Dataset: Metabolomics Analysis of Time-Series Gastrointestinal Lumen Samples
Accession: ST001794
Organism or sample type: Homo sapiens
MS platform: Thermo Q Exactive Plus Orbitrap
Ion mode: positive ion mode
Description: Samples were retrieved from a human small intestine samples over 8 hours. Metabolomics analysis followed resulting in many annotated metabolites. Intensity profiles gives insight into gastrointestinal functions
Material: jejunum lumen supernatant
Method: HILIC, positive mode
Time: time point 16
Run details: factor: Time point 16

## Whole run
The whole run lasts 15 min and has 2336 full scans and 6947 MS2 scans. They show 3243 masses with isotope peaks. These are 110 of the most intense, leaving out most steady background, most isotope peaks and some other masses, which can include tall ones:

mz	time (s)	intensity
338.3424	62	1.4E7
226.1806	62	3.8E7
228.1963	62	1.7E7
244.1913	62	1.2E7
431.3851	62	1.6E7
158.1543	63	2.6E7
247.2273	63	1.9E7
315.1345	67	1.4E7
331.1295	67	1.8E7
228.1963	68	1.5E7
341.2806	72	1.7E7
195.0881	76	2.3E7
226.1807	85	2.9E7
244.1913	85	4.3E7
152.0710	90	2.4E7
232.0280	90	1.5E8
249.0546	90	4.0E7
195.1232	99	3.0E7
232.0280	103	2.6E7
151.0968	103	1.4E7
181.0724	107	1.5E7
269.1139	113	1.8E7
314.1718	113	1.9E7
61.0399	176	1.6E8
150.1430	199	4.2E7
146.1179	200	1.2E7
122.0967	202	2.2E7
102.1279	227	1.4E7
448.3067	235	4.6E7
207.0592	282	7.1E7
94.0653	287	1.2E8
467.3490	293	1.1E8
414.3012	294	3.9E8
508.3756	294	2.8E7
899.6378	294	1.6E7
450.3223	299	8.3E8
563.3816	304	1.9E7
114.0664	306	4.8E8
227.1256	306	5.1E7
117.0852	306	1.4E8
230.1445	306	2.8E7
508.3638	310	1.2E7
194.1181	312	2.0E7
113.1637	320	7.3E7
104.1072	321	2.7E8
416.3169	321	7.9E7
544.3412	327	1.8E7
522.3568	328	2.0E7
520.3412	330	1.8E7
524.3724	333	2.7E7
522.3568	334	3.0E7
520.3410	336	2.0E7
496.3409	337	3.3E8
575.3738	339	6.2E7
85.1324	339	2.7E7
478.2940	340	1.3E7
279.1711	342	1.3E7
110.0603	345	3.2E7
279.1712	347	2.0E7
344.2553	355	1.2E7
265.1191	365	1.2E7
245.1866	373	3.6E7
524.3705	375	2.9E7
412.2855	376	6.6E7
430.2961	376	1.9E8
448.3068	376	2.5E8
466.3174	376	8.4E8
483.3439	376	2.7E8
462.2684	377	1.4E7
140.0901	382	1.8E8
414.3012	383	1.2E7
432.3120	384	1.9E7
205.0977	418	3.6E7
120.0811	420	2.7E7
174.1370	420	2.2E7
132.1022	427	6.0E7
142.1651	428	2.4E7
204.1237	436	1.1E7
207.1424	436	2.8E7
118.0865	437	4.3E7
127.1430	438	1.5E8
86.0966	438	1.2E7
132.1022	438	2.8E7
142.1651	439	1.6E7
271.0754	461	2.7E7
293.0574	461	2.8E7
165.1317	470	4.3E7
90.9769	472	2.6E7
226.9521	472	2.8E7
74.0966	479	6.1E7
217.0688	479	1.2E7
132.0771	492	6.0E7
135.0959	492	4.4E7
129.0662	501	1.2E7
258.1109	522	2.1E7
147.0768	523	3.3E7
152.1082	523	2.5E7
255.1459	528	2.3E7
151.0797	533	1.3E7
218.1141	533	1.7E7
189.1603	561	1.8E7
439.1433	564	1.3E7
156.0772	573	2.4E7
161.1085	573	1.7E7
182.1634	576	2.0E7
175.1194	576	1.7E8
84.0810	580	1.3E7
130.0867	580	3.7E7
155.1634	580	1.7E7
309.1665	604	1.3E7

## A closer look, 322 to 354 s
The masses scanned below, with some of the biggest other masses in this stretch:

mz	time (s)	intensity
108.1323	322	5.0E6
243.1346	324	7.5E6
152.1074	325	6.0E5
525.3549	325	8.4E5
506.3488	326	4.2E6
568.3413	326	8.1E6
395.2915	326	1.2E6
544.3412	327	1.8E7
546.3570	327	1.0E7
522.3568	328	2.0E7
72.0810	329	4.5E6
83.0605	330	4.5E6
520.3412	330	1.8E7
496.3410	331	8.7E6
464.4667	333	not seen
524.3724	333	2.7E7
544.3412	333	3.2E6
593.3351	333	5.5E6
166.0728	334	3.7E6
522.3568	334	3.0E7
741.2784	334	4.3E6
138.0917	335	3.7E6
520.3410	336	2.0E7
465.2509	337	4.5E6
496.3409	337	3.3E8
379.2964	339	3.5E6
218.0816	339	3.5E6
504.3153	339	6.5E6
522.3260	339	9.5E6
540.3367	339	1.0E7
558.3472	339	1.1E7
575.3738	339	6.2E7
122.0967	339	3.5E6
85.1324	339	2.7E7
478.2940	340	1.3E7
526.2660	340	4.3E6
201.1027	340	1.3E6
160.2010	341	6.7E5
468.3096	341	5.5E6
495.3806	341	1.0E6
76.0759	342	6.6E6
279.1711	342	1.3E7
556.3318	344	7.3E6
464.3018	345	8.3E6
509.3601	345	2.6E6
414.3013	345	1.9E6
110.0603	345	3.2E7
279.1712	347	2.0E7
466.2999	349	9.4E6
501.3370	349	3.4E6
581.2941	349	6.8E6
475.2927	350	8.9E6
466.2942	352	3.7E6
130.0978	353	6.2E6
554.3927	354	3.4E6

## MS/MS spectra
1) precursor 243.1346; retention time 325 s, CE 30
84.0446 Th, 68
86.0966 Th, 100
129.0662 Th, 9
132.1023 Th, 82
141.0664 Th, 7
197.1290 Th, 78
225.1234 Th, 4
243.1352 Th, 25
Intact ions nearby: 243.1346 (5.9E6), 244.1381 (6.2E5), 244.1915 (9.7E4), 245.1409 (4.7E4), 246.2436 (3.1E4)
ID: Composition C11H19N2O4+; not identified further. Estimated probability 1.00.
Fragment ions:
- 243.1352 C11H19N2O4+ (precursor)
- 225.1234 C11H17N2O3+ loss of H2O
- 197.1290 C10H17N2O2+ loss of CH2O2
- 141.0664 C6H9N2O2+
- 132.1023 C6H14NO2+
- 129.0662 C5H9N2O2+
- 86.0966 C5H12N+
- 84.0446 C4H6NO+

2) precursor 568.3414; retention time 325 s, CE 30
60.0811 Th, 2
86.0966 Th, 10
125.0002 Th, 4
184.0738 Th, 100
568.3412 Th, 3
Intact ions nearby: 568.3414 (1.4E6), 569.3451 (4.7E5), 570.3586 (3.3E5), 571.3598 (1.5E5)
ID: Composition C30H51NO7P+; not identified further. Estimated probability 0.98. Class: Glycerophospholipids.
Fragment ions:
- 568.3412 C30H51NO7P+ (precursor)
- 184.0738 C5H15NO4P+
- 125.0002 C2H6O4P+
- 86.0966 C5H12N+

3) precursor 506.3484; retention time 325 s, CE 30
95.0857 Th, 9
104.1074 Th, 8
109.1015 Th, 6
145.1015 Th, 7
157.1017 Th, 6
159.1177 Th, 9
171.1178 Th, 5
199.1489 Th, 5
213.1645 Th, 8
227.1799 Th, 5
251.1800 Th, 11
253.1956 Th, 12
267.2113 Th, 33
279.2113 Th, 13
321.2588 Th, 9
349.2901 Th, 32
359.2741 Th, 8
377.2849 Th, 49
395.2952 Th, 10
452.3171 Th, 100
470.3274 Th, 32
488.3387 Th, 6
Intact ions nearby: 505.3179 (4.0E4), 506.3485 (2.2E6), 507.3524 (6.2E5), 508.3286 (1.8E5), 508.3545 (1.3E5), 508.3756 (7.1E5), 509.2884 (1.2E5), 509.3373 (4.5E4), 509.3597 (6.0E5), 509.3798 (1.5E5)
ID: Composition C29H48NO6+; not identified further. Estimated probability 0.99. Class: Steroids and steroid derivatives.
Fragment ions:
- 488.3387 C29H46NO5+ loss of H2O
- 470.3274 C29H44NO4+ loss of 2 H2O
- 452.3171 C29H42NO3+ loss of 3 H2O
- 395.2952 C27H39O2+
- 377.2849 C27H37O+
- 359.2741 C27H35+
- 349.2901 C26H37+
- 267.2113 C20H27+
- 253.1956 C19H25+
- 251.1800 C19H23+
- 227.1799 C17H23+
- 213.1645 C16H21+
- 199.1489 C15H19+
- 171.1178 C13H15+
- 159.1177 C12H15+
- 157.1017 C12H13+
- 145.1015 C11H13+
- 109.1015 C8H13+
- 104.1074 C5H14NO+
- 95.0857 C7H11+

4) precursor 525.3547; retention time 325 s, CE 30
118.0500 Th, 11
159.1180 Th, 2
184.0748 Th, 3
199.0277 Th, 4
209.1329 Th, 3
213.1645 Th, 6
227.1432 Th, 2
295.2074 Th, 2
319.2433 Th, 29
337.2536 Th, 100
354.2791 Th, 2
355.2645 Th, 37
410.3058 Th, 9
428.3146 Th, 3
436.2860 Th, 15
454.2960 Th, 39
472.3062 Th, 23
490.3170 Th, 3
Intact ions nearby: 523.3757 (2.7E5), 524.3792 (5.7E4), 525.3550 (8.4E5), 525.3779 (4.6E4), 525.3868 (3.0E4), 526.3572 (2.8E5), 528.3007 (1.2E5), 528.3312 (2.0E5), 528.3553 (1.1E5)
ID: Composition C28H49N2O7+; not identified further. Some main peaks are unassigned, so the spectrum may be mixed.

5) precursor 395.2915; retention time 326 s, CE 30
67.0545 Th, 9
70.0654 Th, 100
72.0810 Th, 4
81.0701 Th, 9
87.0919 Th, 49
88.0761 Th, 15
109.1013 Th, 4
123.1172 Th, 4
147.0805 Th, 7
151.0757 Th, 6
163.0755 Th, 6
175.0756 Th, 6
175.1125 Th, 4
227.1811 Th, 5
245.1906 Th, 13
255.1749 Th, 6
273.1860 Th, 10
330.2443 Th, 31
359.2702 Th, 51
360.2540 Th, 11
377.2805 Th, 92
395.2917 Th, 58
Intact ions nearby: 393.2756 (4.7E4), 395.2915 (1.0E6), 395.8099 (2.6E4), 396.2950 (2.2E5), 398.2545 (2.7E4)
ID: Ion C22H39N2O4+, likely [M+H]+ of C22H38N2O4; structure open. Estimated probability 0.84.
Fragment ions:
- 395.2917 C22H39N2O4+ (precursor)
- 377.2805 C22H37N2O3+ loss of H2O
- 360.2540 C22H34NO3+ loss of H2O + NH3
- 359.2702 C22H35N2O2+ loss of 2 H2O
- 330.2443 C21H32NO2+
- 245.1906 C17H25O+
- 175.0756 C11H11O2+
- 163.0755 C10H11O2+
- 151.0757 C9H11O2+
- 147.0805 C10H11O+
- 88.0761 C4H10NO+
- 87.0919 C4H11N2+
- 81.0701 C6H9+
- 72.0810 C4H10N+
- 70.0654 C4H8N+
- 67.0545 C5H7+

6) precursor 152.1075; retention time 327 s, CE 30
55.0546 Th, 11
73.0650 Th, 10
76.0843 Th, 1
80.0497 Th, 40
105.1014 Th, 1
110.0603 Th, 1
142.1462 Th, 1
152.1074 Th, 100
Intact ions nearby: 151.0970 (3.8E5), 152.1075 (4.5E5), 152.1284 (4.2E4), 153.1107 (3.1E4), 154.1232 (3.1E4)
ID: Ion C9H14NO+, likely [M]+ of C9H14NO; structure open. Estimated probability 0.78. Class: Pyridines and derivatives.
Fragment ions:
- 152.1074 C9H14NO+ (precursor)
- 80.0497 C5H6N+ loss of C4H8O
- 73.0650 C4H9O+ loss of C5H5N
- 55.0546 C4H7+ loss of C5H7NO
Candidates for C9H14NO [M]+, with the chance of each:
- 4-pyridin-1-ium-1-ylbutan-1-ol, OCCCC[n+]1ccccc1, p=11%
- CC(O)CC[n+]1ccccc1 (in silico), p=6%
- 1-pyridin-1-ium-1-ylbutan-2-ol, CCC(O)C[n+]1ccccc1, p=3%
- none of these, p=80%

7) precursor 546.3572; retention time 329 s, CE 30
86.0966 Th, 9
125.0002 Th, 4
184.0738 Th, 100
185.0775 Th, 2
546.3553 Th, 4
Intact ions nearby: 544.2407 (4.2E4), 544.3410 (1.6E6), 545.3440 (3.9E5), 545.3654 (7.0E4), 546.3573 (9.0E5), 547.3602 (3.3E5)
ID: Probably LPC 20:3, C28H52NO7P, as [M+H]+. Estimated probability 0.71.
Fragment ions:
- 546.3553 C28H53NO7P+ (precursor)
- 184.0738 C5H15NO4P+
- 86.0966 C5H12N+

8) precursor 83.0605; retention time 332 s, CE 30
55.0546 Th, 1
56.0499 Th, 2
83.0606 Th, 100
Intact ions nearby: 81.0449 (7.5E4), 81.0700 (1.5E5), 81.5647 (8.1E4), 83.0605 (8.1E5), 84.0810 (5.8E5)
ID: Ion C4H7N2+, likely [M+H]+ of C4H6N2; structure open. Estimated probability 0.93.
Fragment ions:
- 83.0606 C4H7N2+ (precursor)
- 56.0499 C3H6N+ loss of HCN
Candidates for C4H6N2 [M+H]+, with the chance of each:
- Fomepizole, Cc1cn[nH]c1, p=35%
- 4-methylimidazole, Cc1cnc[nH]1, p=5%
- N-methylpyrazole, Cn1cccn1, p=4%
- 5-methyl-1H-pyrazole, Cc1ccn[nH]1, p=3%
- 1-Methylimidazole, Cn1ccnc1, p=3%
- none of these, p=50%

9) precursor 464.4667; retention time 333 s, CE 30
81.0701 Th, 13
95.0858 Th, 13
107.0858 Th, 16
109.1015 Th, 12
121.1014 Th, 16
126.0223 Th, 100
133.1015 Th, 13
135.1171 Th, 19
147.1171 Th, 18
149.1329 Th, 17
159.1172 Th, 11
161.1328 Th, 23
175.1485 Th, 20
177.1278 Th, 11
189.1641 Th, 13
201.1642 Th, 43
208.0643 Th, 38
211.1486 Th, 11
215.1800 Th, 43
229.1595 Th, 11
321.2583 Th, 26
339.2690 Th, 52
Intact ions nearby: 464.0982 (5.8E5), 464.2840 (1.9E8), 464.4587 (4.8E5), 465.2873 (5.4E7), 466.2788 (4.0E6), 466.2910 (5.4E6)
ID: Small ions: 161.1328 C12H17+, 159.1172 C12H15+, 149.1329 C11H17+, 147.1171 C11H15+, 135.1171 C10H15+, 133.1015 C10H13+, 121.1014 C9H13+, 109.1015 C8H13+, 107.0858 C8H11+, 95.0858 C7H11+, 81.0701 C6H9+.

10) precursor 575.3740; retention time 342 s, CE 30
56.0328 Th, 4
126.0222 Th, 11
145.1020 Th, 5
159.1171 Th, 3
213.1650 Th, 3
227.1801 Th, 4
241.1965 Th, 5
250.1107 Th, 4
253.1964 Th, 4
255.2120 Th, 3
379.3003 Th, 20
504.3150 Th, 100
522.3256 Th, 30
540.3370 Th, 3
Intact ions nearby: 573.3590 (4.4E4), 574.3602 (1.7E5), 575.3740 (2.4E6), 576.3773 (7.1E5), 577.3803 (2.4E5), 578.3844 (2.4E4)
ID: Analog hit: trihydroxycholestanoic acid | CC(CCCC(C)C1CCC2C3C(O)CC4CC(O)CCC4(C)C3CC(O)C12C)C(=O)O | [M+NH4]+ | delta +107.0041 | +C2H5NO2S. Ion C29H55N2O7S+, neutral C29H51NO7S. Most simply taurine added as an amide, position undetermined. Treat the relationship as a lead only.
Fragment ions:
- 540.3370 C29H50NO6S+ loss of H2O + NH3
- 522.3256 C29H48NO5S+ loss of 2 H2O + NH3
- 504.3150 C29H46NO4S+
- 255.2120 C19H27+
- 253.1964 C19H25+
- 241.1965 C18H25+
- 227.1801 C17H23+
- 213.1650 C16H21+
- 159.1171 C12H15+
- 145.1020 C11H13+

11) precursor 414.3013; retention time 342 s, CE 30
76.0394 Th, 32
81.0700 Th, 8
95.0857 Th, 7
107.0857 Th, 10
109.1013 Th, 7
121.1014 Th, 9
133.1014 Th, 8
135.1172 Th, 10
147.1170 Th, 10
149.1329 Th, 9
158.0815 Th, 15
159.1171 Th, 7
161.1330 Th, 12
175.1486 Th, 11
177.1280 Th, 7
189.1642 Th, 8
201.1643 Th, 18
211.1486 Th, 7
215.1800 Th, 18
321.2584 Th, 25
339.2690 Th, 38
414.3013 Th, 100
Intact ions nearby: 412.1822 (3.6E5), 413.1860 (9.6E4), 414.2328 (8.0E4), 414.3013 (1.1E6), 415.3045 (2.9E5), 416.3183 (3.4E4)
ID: Composition C26H40NO3+; not identified further. Estimated probability 1.00. Class: Steroids and steroid derivatives.
Fragment ions:
- 414.3013 C26H40NO3+ (precursor)
- 339.2690 C24H35O+ loss of C2H5NO2
- 321.2584 C24H33+ loss of C2H7NO3
- 215.1800 C16H23+
- 211.1486 C16H19+
- 201.1643 C15H21+
- 189.1642 C14H21+
- 177.1280 C12H17O+
- 175.1486 C13H19+
- 161.1330 C12H17+
- 159.1171 C12H15+
- 158.0815 C7H12NO3+
- 149.1329 C11H17+
- 147.1170 C11H15+
- 135.1172 C10H15+
- 133.1014 C10H13+
- 121.1014 C9H13+
- 109.1013 C8H13+
- 107.0857 C8H11+
- 95.0857 C7H11+
- 81.0700 C6H9+
- 76.0394 C2H6NO2+

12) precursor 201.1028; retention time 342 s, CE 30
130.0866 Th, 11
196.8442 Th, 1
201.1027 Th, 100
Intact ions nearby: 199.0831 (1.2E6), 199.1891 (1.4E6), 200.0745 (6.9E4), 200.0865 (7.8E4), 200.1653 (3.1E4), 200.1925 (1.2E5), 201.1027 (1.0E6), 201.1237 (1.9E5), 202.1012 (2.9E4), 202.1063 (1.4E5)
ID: Composition C12H13N2O+; not identified further. This ion alone may not settle the call.

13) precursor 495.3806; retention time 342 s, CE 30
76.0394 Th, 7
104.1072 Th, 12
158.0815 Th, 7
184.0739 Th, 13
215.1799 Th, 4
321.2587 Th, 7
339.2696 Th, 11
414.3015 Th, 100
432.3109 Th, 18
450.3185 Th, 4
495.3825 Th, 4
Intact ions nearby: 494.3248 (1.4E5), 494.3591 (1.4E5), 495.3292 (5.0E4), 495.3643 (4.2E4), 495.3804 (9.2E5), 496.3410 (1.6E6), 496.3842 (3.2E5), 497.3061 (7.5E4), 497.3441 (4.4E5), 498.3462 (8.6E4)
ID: Ion formula probably C28H51N2O5+. Estimated probability 0.74. Class: Steroids and steroid derivatives.
Fragment ions:
- 495.3825 C28H51N2O5+ (precursor)
- 432.3109 C26H42NO4+
- 414.3015 C26H40NO3+
- 215.1799 C16H23+
- 158.0815 C7H12NO3+
- 104.1072 C5H14NO+
- 76.0394 C2H6NO2+

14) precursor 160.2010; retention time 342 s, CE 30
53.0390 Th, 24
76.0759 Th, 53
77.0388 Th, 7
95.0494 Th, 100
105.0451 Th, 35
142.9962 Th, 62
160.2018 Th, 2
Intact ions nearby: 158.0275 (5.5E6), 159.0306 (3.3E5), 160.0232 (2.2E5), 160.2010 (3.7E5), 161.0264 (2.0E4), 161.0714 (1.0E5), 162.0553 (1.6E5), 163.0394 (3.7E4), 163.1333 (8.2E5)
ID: No annotation.

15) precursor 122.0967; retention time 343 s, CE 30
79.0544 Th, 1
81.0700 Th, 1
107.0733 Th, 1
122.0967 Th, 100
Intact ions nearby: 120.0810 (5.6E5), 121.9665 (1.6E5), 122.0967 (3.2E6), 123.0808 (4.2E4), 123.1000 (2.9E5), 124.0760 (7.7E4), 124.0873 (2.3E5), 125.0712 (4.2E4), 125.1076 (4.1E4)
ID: Composition C8H12N+; not identified further. Estimated probability 1.00.
Fragment ions:
- 122.0967 C8H12N+ (precursor)
- 107.0733 C7H9N+•
- 81.0700 C6H9+ loss of C2H3N
- 79.0544 C6H7+ loss of C2H5N

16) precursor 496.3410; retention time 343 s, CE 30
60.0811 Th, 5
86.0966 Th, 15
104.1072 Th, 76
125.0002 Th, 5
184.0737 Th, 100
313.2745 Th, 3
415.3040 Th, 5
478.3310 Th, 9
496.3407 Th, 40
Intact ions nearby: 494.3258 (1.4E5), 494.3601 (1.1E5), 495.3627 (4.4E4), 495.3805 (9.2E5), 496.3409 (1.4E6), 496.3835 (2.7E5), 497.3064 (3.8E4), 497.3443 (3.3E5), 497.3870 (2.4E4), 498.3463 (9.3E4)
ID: Level 3: LPC 16:0 | C24H50NO7P | [M+H]+. Branching and the place of the chain on the backbone are not determined.
Fragment ions:
- 496.3407 C24H51NO7P+ (precursor)
- 478.3310 C24H49NO6P+ loss of H2O
- 184.0737 C5H15NO4P+
- 125.0002 C2H6O4P+
- 104.1072 C5H14NO+
- 86.0966 C5H12N+
- 60.0811 C3H10N+

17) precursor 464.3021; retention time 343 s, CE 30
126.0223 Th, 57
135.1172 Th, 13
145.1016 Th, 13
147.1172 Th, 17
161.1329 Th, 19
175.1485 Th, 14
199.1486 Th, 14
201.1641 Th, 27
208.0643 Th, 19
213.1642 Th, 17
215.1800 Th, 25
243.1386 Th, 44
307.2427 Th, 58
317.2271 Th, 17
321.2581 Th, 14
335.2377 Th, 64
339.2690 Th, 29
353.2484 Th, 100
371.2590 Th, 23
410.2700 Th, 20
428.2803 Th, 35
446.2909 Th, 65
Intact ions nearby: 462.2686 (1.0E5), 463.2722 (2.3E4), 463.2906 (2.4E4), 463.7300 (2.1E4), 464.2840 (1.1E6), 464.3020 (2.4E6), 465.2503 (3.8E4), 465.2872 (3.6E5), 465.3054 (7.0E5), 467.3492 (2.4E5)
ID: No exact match. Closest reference: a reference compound, CC(CCC(=O)OCCN)C1CCC2C3C(O)CC4CC(O)CCC4(C)C3CC(=O)C12C ([M+H]+ 450.3214), shifted by +13.9793 (+O -H2). Ion C26H42NO6+, neutral C26H41NO6. Treat the relationship as a lead only.
Fragment ions:
- 446.2909 C26H40NO5+ loss of H2O
- 428.2803 C26H38NO4+ loss of 2 H2O
- 410.2700 C26H36NO3+ loss of 3 H2O
- 371.2590 C24H35O3+ loss of C2H7NO3
- 353.2484 C24H33O2+
- 335.2377 C24H31O+
- 317.2271 C24H29+
- 307.2427 C23H31+
- 243.1386 C16H19O2+
- 213.1642 C16H21+
- 199.1486 C15H19+
- 161.1329 C12H17+
- 147.1172 C11H15+

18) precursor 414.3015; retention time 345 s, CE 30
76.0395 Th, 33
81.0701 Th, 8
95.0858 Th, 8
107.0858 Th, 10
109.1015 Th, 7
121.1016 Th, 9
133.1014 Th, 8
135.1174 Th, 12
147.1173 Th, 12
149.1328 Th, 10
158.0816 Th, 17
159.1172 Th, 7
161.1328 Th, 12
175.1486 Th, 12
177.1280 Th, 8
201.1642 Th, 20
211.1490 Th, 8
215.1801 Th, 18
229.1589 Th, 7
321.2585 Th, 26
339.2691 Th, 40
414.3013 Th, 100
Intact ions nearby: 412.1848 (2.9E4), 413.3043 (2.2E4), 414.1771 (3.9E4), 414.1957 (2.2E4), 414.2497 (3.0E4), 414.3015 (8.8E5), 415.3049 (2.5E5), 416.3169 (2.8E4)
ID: Composition C26H40NO3+; not identified further. Estimated probability 1.00.
Fragment ions:
- 414.3013 C26H40NO3+ (precursor)
- 339.2691 C24H35O+ loss of C2H5NO2
- 321.2585 C24H33+ loss of C2H7NO3
- 229.1589 C16H21O+
- 215.1801 C16H23+
- 211.1490 C16H19+
- 201.1642 C15H21+
- 177.1280 C12H17O+
- 175.1486 C13H19+
- 161.1328 C12H17+
- 159.1172 C12H15+
- 158.0816 C7H12NO3+
- 149.1328 C11H17+
- 147.1173 C11H15+
- 135.1174 C10H15+
- 133.1014 C10H13+
- 121.1016 C9H13+
- 109.1015 C8H13+
- 107.0858 C8H11+
- 95.0858 C7H11+
- 81.0701 C6H9+
- 76.0395 C2H6NO2+

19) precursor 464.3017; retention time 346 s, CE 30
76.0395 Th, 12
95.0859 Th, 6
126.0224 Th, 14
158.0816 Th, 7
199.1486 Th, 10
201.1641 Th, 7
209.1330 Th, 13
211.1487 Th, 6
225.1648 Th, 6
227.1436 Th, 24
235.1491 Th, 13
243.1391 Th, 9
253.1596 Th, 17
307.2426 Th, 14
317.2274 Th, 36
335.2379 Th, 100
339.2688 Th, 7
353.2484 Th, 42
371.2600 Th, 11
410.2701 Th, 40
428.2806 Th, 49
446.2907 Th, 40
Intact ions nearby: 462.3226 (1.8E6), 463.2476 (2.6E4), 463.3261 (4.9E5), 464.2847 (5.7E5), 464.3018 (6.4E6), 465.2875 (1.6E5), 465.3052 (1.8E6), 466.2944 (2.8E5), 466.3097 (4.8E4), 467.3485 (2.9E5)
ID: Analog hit: glycocholic acid | CC(CCC(=O)NCC(=O)O)C1CCC2C3C(O)CC4CC(O)CCC4(C)C3CC(O)C12C | [M+H]+ | delta -2.0157 | -H2. Formula C26H41NO6, [M+H]+. The formula is firmer than the structure.
Fragment ions:
- 446.2907 C26H40NO5+ loss of H2O
- 428.2806 C26H38NO4+ loss of 2 H2O
- 410.2701 C26H36NO3+ loss of 3 H2O
- 353.2484 C24H33O2+
- 335.2379 C24H31O+
- 317.2274 C24H29+
- 307.2426 C23H31+
- 253.1596 C18H21O+
- 235.1491 C18H19+
- 227.1436 C16H19O+
- 225.1648 C17H21+
- 211.1487 C16H19+
- 209.1330 C16H17+
- 201.1641 C15H21+
- 199.1486 C15H19+
- 158.0816 C7H12NO3+
- 76.0395 C2H6NO2+

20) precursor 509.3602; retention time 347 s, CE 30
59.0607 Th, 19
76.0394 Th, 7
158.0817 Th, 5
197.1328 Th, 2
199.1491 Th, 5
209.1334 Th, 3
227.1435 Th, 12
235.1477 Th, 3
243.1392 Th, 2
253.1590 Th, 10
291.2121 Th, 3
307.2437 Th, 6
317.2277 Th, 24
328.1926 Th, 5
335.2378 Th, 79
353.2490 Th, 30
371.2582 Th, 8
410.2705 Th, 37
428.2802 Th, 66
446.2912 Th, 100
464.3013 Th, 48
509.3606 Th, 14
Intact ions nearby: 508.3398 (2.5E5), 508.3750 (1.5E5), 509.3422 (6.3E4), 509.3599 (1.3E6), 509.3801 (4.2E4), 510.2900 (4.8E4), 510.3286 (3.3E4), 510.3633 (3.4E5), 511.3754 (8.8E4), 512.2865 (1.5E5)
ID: Ion C28H49N2O6+, likely [M+NH4]+ of C28H45NO6; structure open. Estimated probability 0.92.
Fragment ions:
- 509.3606 C28H49N2O6+ (precursor)
- 464.3013 C26H42NO6+ loss of C2H7N
- 446.2912 C26H40NO5+
- 428.2802 C26H38NO4+
- 410.2705 C26H36NO3+
- 253.1590 C18H21O+
- 227.1435 C16H19O+
- 199.1491 C15H19+
- 158.0817 C7H12NO3+
- 76.0394 C2H6NO2+
- 59.0607 C2H7N2+
Candidates for C28H45NO6 [M+NH4]+, with the chance of each:
- CC(CCC(=O)NCCCC(=O)O)C1CCC2C3C(O)CC4CC(O)CCC4(C)C3CC(=O)C12C (in silico), p=19%
- none of these, p=81%

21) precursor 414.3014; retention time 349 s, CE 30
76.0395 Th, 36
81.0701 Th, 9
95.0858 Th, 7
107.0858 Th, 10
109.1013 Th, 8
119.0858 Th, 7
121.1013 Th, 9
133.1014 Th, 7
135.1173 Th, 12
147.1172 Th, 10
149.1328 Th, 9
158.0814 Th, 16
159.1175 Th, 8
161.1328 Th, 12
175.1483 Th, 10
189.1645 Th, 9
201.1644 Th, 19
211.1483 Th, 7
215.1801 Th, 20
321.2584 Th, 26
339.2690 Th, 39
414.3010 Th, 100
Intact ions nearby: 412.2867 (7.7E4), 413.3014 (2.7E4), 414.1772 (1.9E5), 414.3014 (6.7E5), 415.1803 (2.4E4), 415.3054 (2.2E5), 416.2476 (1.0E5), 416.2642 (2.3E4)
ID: Composition C26H40NO3+; not identified further. Estimated probability 1.00. Class: Steroids and steroid derivatives. May be an in-source fragment.
Fragment ions:
- 414.3010 C26H40NO3+ (precursor)
- 339.2690 C24H35O+ loss of C2H5NO2
- 321.2584 C24H33+ loss of C2H7NO3
- 215.1801 C16H23+
- 211.1483 C16H19+
- 201.1644 C15H21+
- 189.1645 C14H21+
- 175.1483 C13H19+
- 161.1328 C12H17+
- 159.1175 C12H15+
- 158.0814 C7H12NO3+
- 149.1328 C11H17+
- 147.1172 C11H15+
- 135.1173 C10H15+
- 133.1014 C10H13+
- 121.1013 C9H13+
- 119.0858 C9H11+
- 109.1013 C8H13+
- 107.0858 C8H11+
- 95.0858 C7H11+
- 81.0701 C6H9+
- 76.0395 C2H6NO2+

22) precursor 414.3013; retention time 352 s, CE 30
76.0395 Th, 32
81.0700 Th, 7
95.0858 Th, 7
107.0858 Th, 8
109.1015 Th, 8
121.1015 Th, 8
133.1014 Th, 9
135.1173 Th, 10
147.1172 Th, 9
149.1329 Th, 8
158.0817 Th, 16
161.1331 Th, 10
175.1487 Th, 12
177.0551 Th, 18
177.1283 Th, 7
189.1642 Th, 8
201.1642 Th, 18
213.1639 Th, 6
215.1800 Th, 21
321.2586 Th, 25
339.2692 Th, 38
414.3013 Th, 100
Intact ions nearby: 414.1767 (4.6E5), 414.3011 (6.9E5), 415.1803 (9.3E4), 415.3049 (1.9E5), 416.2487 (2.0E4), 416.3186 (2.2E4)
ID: Composition C26H40NO3+; not identified further. Estimated probability 1.00. Class: Steroids and steroid derivatives. May be an in-source fragment.
Fragment ions:
- 414.3013 C26H40NO3+ (precursor)
- 339.2692 C24H35O+ loss of C2H5NO2
- 321.2586 C24H33+ loss of C2H7NO3
- 215.1800 C16H23+
- 213.1639 C16H21+
- 201.1642 C15H21+
- 189.1642 C14H21+
- 177.1283 C12H17O+
- 177.0551 C10H9O3+
- 175.1487 C13H19+
- 161.1331 C12H17+
- 158.0817 C7H12NO3+
- 149.1329 C11H17+
- 147.1172 C11H15+
- 135.1173 C10H15+
- 133.1014 C10H13+
- 121.1015 C9H13+
- 109.1015 C8H13+
- 107.0858 C8H11+
- 95.0858 C7H11+
- 81.0700 C6H9+
- 76.0395 C2H6NO2+

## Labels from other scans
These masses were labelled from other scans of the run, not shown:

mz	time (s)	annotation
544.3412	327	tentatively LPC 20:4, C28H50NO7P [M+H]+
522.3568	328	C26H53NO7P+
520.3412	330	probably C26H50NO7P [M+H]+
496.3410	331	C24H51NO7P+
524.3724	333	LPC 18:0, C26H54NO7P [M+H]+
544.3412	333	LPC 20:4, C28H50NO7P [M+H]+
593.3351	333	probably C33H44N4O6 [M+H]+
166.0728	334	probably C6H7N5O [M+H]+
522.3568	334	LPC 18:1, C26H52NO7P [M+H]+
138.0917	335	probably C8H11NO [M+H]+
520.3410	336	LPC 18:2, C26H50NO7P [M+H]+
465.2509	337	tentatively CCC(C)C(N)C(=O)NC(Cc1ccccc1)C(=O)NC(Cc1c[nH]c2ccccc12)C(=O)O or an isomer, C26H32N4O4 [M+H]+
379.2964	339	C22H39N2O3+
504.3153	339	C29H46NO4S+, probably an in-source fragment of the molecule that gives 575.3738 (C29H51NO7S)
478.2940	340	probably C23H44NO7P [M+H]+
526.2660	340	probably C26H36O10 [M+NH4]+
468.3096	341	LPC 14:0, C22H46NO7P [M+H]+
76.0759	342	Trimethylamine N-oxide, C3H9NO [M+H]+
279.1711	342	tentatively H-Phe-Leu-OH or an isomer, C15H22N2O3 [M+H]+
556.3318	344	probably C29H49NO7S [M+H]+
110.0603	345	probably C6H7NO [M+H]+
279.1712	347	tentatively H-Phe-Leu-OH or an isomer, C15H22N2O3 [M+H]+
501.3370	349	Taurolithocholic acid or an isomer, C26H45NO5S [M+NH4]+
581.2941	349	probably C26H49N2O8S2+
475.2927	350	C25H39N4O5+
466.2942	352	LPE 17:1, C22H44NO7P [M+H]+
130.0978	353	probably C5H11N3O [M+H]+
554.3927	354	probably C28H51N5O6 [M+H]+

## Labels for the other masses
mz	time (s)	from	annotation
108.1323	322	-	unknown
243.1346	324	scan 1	C11H19N2O4+
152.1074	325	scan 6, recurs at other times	probably C9H14NO [M]+ (perhaps background, or a peak's tail)
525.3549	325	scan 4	probably C28H49N2O7+ (the spectrum may be mixed)
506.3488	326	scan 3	C29H48NO6+
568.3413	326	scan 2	C30H51NO7P+
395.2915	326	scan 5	probably C22H38N2O4 [M+H]+
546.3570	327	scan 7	likely LPC 20:3, C28H52NO7P [M+H]+
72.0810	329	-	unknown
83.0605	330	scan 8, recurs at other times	probably C4H6N2 [M+H]+ (perhaps background, or a peak's tail)
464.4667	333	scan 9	unknown
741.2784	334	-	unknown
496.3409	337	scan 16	LPC 16:0, C24H50NO7P [M+H]+
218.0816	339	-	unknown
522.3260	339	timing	probably [M+H-2H2O]+ of the molecule that gives 575.3738 (C29H51NO7S)
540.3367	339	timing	probably [M+H-H2O]+ of the molecule that gives 575.3738 (C29H51NO7S)
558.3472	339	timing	probably [M+H]+ of the molecule that gives 575.3738 (C29H51NO7S)
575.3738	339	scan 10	probably C29H51NO7S [M+NH4]+
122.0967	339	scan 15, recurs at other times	C8H12N+ (perhaps background, or a peak's tail)
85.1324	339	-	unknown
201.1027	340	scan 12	probably C12H13N2O+
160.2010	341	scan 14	unknown
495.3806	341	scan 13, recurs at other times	tentatively C28H51N2O5+ (perhaps background, or a peak's tail)
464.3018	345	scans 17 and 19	probably C26H41NO6 [M+H]+
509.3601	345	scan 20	probably C28H45NO6 [M+NH4]+
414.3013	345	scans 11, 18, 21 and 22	C26H40NO3+
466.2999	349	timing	probably [M+H-H2O]+ of the molecule that gives 501.3370 (Taurolithocholic acid or an isomer)

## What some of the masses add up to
- At 339 s, 5 masses probably come from one molecule, C29H51NO7S: 575.3738 [M+NH4]+, 558.3472 [M+H]+, 540.3367 [M+H-H2O]+, 522.3260 [M+H-2H2O]+ and 504.3153 fragment.
- At 349 s, 2 masses probably come from one molecule, Taurolithocholic acid or an isomer (C26H45NO5S): 501.3370 [M+NH4]+ and 466.2999 [M+H-H2O]+.